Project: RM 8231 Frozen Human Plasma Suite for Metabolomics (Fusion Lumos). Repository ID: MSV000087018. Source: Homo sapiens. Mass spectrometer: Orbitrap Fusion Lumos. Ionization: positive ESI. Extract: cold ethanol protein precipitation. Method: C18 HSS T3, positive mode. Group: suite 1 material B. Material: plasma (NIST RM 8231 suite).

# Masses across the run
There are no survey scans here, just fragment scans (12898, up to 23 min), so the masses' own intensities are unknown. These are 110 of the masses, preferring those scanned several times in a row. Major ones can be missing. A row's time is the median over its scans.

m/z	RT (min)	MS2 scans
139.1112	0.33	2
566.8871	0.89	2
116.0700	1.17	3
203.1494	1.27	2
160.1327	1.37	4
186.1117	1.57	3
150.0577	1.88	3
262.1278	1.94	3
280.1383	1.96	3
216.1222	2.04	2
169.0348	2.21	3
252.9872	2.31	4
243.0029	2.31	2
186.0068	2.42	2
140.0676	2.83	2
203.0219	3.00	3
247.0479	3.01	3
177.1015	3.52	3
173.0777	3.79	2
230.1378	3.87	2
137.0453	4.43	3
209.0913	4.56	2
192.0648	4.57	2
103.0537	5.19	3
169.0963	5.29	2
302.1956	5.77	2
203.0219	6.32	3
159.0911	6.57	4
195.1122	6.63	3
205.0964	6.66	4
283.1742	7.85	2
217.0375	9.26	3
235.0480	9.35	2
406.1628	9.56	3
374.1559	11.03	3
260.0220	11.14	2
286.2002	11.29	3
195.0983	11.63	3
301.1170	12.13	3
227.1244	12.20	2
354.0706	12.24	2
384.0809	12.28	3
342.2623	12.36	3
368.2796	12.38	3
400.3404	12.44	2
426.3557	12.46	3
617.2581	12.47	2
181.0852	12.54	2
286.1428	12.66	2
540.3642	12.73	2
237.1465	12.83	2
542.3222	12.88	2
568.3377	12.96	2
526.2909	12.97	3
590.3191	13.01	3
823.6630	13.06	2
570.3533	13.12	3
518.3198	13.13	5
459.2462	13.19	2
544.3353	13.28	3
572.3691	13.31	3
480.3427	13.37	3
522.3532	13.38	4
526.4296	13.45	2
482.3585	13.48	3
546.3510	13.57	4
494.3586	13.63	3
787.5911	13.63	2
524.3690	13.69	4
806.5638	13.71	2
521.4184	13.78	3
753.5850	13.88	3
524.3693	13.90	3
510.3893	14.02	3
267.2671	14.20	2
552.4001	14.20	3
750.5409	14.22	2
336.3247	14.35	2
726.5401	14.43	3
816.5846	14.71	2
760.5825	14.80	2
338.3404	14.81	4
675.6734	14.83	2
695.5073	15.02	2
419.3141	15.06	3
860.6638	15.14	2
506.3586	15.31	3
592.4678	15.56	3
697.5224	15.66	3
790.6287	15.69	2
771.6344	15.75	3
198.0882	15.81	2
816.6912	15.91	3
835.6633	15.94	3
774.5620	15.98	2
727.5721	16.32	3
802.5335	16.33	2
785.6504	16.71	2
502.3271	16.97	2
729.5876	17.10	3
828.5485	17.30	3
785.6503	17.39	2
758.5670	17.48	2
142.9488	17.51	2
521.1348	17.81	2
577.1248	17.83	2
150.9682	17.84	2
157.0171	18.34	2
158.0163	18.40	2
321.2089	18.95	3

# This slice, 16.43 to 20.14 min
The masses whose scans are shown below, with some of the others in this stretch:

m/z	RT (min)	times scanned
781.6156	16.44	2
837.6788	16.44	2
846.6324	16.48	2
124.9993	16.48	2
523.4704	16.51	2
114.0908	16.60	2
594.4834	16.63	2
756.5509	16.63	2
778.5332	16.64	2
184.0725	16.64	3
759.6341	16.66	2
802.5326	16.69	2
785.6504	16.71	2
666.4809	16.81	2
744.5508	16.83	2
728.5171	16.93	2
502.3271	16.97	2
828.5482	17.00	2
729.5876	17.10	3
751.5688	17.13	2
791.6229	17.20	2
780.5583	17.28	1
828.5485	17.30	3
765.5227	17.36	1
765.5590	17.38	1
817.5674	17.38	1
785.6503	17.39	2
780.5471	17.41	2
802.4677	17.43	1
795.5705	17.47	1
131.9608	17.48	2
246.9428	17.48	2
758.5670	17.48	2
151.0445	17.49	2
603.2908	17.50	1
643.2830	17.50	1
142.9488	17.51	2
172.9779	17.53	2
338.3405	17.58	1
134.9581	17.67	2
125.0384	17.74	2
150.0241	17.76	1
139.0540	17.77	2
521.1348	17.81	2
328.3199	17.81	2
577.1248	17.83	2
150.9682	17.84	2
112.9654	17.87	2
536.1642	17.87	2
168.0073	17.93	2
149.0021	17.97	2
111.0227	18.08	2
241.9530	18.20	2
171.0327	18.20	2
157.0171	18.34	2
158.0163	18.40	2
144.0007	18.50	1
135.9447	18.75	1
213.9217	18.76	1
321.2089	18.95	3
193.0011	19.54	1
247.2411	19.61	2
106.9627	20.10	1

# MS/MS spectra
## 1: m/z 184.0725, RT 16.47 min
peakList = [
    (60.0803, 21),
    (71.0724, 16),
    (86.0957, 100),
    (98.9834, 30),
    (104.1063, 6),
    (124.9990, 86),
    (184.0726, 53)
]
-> Ion formula C5H15NO4P+; adduct and structure open. Confidence 1.00.

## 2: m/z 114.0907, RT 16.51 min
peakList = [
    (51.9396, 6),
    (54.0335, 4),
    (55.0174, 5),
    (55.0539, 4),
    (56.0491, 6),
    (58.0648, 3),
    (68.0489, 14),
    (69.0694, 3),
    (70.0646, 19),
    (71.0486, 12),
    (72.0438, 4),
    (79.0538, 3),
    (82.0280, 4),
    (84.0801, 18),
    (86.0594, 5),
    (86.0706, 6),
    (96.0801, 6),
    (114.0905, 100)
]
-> Ion formula C6H12NO+; adduct and structure open. Confidence 1.00.

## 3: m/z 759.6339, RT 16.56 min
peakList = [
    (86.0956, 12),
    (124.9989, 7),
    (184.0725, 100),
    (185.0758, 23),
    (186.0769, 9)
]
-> [M+H]+ of SM 38:1;O2, C43H87N2O6P (rule-based lipid annotation).

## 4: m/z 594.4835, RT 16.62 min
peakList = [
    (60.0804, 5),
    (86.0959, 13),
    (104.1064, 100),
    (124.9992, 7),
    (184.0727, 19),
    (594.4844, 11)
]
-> Ion formula C32H69NO6P+; adduct and structure open. Confidence 1.00.

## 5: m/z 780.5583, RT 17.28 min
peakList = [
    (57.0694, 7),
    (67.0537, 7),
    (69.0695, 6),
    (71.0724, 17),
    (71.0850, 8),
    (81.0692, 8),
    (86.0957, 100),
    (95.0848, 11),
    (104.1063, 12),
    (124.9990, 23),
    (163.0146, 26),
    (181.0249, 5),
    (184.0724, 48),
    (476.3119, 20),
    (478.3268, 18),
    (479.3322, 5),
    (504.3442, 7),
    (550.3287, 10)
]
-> Low-mass fragments fit 104.1063 C5H14NO+, 95.0848 C7H11+, 86.0957 C5H12N+, 81.0692 C6H9+, 71.0850 C5H11+.

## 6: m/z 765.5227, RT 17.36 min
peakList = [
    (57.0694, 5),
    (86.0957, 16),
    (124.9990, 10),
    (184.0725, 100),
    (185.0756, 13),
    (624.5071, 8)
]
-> Low-mass fragments fit 86.0957 C5H12N+, 57.0694 C4H9+.

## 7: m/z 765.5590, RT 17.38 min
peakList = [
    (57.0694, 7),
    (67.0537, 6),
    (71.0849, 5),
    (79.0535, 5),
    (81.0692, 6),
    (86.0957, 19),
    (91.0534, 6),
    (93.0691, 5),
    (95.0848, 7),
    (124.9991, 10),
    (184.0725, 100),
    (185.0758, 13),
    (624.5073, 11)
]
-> A weak lead: PC O-36:6, C44H78NO7P, [M+H]+. What was isolated is the M+1 isotope of that ion. Confidence 0.65.

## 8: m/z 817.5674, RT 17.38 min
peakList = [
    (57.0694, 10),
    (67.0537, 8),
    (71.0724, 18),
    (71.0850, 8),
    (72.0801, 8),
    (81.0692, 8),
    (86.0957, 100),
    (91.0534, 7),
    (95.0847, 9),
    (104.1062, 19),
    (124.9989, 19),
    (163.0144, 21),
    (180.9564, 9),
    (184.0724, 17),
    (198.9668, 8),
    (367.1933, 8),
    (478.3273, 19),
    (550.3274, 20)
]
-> Low-mass fragments fit 104.1062 C5H14NO+, 95.0847 C7H11+, 86.0957 C5H12N+, 81.0692 C6H9+, 57.0694 C4H9+.

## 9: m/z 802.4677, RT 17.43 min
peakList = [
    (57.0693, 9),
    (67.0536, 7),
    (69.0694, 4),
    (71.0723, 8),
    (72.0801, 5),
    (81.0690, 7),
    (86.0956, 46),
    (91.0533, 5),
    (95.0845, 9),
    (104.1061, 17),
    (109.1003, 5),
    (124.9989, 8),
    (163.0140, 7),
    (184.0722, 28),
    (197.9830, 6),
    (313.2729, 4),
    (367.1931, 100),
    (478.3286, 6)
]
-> Low-mass fragments fit 104.1061 C5H14NO+, 95.0845 C7H11+, 86.0956 C5H12N+, 67.0536 C5H7+, 57.0693 C4H9+.

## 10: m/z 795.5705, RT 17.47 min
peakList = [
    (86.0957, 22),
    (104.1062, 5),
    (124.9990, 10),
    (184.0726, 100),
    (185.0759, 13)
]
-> Low-mass fragments fit 104.1062 C5H14NO+, 86.0957 C5H12N+.

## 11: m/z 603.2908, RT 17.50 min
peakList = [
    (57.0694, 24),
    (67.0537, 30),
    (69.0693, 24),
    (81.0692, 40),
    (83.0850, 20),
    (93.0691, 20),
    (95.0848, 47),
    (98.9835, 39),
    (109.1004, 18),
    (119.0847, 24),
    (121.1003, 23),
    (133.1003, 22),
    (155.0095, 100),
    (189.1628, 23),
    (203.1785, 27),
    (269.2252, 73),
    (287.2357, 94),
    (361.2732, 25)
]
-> Tentative composition C29H48O11P+. Confidence 0.69.

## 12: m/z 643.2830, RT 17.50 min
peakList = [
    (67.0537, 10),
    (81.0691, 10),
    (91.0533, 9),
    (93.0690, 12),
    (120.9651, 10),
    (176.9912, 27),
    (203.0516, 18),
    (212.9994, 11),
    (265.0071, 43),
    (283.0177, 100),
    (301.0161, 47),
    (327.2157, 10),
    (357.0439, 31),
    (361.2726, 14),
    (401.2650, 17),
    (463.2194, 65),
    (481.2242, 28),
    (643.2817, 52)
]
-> Losses from the precursor: C6H12O6 to 463.2194. Probably LPI 20:4, C29H49O12P, as [M+Na]+. Confidence 0.86.

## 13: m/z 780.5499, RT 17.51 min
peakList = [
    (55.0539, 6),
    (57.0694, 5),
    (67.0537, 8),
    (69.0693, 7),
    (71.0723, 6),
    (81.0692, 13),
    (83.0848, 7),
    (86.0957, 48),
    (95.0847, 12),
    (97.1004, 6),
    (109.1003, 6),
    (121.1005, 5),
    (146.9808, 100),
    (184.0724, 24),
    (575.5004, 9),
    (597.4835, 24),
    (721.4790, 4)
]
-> Likely formula C42H80NO8P ([M+Na]+, ion C42H80NNaO8P+). Confidence 0.82.

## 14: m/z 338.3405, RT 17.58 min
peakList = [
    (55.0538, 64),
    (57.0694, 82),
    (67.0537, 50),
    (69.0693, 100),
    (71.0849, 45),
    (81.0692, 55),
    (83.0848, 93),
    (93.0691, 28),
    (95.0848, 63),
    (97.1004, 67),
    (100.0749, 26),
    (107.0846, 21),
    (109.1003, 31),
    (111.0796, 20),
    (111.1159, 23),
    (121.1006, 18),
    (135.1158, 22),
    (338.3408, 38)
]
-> Likely formula C22H43NO ([M+H]+, ion C22H44NO+). Confidence 0.89.

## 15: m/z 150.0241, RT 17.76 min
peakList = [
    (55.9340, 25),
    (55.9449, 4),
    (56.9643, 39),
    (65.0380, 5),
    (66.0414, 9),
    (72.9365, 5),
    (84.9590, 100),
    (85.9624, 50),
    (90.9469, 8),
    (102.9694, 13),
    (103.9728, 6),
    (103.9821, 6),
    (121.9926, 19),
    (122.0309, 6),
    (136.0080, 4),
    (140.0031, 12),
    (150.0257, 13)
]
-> Losses from the precursor: C2H4 to 121.9926.

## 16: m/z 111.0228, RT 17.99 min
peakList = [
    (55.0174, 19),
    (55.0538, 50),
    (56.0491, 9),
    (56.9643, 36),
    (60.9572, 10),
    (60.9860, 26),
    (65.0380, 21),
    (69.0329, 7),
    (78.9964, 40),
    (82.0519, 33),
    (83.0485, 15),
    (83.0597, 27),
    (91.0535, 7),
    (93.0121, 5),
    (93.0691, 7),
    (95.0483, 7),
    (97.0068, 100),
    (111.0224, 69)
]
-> Losses from the precursor: CH4O to 78.9964.

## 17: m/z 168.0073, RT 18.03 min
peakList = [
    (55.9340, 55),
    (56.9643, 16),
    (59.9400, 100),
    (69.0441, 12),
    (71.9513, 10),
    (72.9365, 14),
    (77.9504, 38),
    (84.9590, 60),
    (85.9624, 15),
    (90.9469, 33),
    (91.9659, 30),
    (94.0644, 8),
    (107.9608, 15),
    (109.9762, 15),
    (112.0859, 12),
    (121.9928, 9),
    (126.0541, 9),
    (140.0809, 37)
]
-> Likely inorganic or metal-containing ion. Confidence 0.80.

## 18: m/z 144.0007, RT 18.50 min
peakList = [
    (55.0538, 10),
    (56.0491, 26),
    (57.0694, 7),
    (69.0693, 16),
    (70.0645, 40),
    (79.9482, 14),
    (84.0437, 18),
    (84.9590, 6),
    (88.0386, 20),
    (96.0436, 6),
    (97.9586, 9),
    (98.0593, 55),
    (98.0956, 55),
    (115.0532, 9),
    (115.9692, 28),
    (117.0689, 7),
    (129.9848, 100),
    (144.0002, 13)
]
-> Losses from the precursor: C2H4 to 115.9692.

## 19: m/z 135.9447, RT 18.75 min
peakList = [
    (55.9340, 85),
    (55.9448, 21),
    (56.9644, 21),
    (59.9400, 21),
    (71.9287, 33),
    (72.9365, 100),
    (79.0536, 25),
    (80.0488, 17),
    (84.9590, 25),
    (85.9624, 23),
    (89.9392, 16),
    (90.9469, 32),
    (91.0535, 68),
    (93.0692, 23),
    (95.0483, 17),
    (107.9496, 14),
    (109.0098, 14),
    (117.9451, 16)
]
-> Likely inorganic or metal-containing ion. Confidence 0.80.

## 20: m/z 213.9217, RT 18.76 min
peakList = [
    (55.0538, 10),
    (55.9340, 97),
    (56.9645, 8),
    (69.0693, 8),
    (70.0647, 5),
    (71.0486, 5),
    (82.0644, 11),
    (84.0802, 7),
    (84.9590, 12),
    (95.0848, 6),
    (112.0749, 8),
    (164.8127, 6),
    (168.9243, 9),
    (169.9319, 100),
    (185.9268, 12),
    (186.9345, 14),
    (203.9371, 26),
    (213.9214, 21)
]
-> Likely inorganic or metal-containing ion. Confidence 0.80.

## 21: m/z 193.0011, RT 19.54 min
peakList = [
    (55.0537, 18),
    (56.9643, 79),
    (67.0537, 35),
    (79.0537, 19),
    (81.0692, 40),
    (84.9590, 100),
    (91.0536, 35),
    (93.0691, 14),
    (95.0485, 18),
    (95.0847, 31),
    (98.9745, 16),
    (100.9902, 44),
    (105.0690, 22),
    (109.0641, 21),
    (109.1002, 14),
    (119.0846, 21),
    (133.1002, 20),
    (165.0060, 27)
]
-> Reads as calcium adduct ion (CaC4H9O6+). Confidence 0.77.

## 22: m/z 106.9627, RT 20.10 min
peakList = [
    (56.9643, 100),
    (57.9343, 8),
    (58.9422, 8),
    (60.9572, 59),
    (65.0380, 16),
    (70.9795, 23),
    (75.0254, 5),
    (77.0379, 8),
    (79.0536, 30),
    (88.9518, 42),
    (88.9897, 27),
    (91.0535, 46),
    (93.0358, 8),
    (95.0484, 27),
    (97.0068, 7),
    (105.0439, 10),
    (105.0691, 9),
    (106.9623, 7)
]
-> Losses from the precursor: H2O to 88.9518, CH2O2 to 60.9572.

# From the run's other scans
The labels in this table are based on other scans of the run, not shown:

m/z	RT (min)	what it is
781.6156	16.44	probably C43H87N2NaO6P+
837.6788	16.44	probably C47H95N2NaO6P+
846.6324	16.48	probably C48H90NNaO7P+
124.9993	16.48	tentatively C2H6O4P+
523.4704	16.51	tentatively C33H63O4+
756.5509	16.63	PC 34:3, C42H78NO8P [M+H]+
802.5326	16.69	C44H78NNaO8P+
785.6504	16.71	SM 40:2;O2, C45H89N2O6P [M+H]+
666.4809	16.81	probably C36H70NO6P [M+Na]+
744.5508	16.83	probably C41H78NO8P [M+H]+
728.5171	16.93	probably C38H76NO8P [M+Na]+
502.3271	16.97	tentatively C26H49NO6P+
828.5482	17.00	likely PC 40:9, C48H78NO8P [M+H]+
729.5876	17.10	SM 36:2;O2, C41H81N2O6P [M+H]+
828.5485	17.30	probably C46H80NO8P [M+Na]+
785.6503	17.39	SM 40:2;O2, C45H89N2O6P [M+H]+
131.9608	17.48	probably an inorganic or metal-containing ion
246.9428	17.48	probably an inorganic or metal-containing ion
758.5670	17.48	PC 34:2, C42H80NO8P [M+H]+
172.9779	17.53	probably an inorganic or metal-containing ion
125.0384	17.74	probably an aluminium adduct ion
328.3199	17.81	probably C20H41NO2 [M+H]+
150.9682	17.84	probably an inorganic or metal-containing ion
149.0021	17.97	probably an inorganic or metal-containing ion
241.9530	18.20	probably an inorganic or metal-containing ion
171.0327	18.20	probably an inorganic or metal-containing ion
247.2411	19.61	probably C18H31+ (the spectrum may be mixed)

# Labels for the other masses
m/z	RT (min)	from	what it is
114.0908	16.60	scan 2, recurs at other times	C6H12NO+ (perhaps background, or a peak's tail)
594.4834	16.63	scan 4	C32H69NO6P+
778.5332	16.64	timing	probably [M+Na]+ of the molecule that gives 756.5509 (PC 34:3)
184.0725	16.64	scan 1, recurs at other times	C5H15NO4P+ (perhaps background, or a peak's tail)
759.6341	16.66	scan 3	SM 38:1;O2, C43H87N2O6P [M+H]+
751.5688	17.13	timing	probably [M+Na]+ of the molecule that gives 729.5876 (SM 36:2;O2)
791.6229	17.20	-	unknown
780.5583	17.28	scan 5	unknown
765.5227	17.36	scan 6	unknown
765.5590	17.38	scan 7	perhaps an isotope peak of C44H79NO7P+
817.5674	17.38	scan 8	unknown
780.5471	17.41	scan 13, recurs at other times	probably C42H80NO8P [M+Na]+ (perhaps background, or a peak's tail)
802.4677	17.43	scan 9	unknown
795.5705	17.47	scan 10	unknown
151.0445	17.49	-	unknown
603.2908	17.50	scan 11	tentatively C29H48O11P+
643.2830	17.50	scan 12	likely LPI 20:4, C29H49O12P [M+Na]+
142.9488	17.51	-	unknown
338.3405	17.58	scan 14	probably C22H43NO [M+H]+
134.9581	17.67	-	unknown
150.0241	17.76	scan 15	unknown
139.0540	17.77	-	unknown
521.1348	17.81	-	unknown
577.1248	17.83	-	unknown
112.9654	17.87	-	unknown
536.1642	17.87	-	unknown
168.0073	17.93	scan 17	probably an inorganic or metal-containing ion
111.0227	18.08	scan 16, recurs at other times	unknown (perhaps background, or a peak's tail)
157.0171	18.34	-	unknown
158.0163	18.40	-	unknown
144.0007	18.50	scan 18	unknown
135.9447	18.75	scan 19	probably an inorganic or metal-containing ion
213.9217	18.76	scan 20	probably an inorganic or metal-containing ion
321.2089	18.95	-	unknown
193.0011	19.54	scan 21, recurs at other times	probably a calcium adduct ion (perhaps background, or a peak's tail)
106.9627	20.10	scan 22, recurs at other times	unknown (perhaps background, or a peak's tail)

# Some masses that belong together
- At 16.63 min, 2 masses probably come from one molecule, PC 34:3 (C42H78NO8P): 756.5509 [M+H]+ and 778.5332 [M+Na]+.
- At 17.10 min, 2 masses probably come from one molecule, SM 36:2;O2 (C41H81N2O6P): 729.5876 [M+H]+ and 751.5688 [M+Na]+.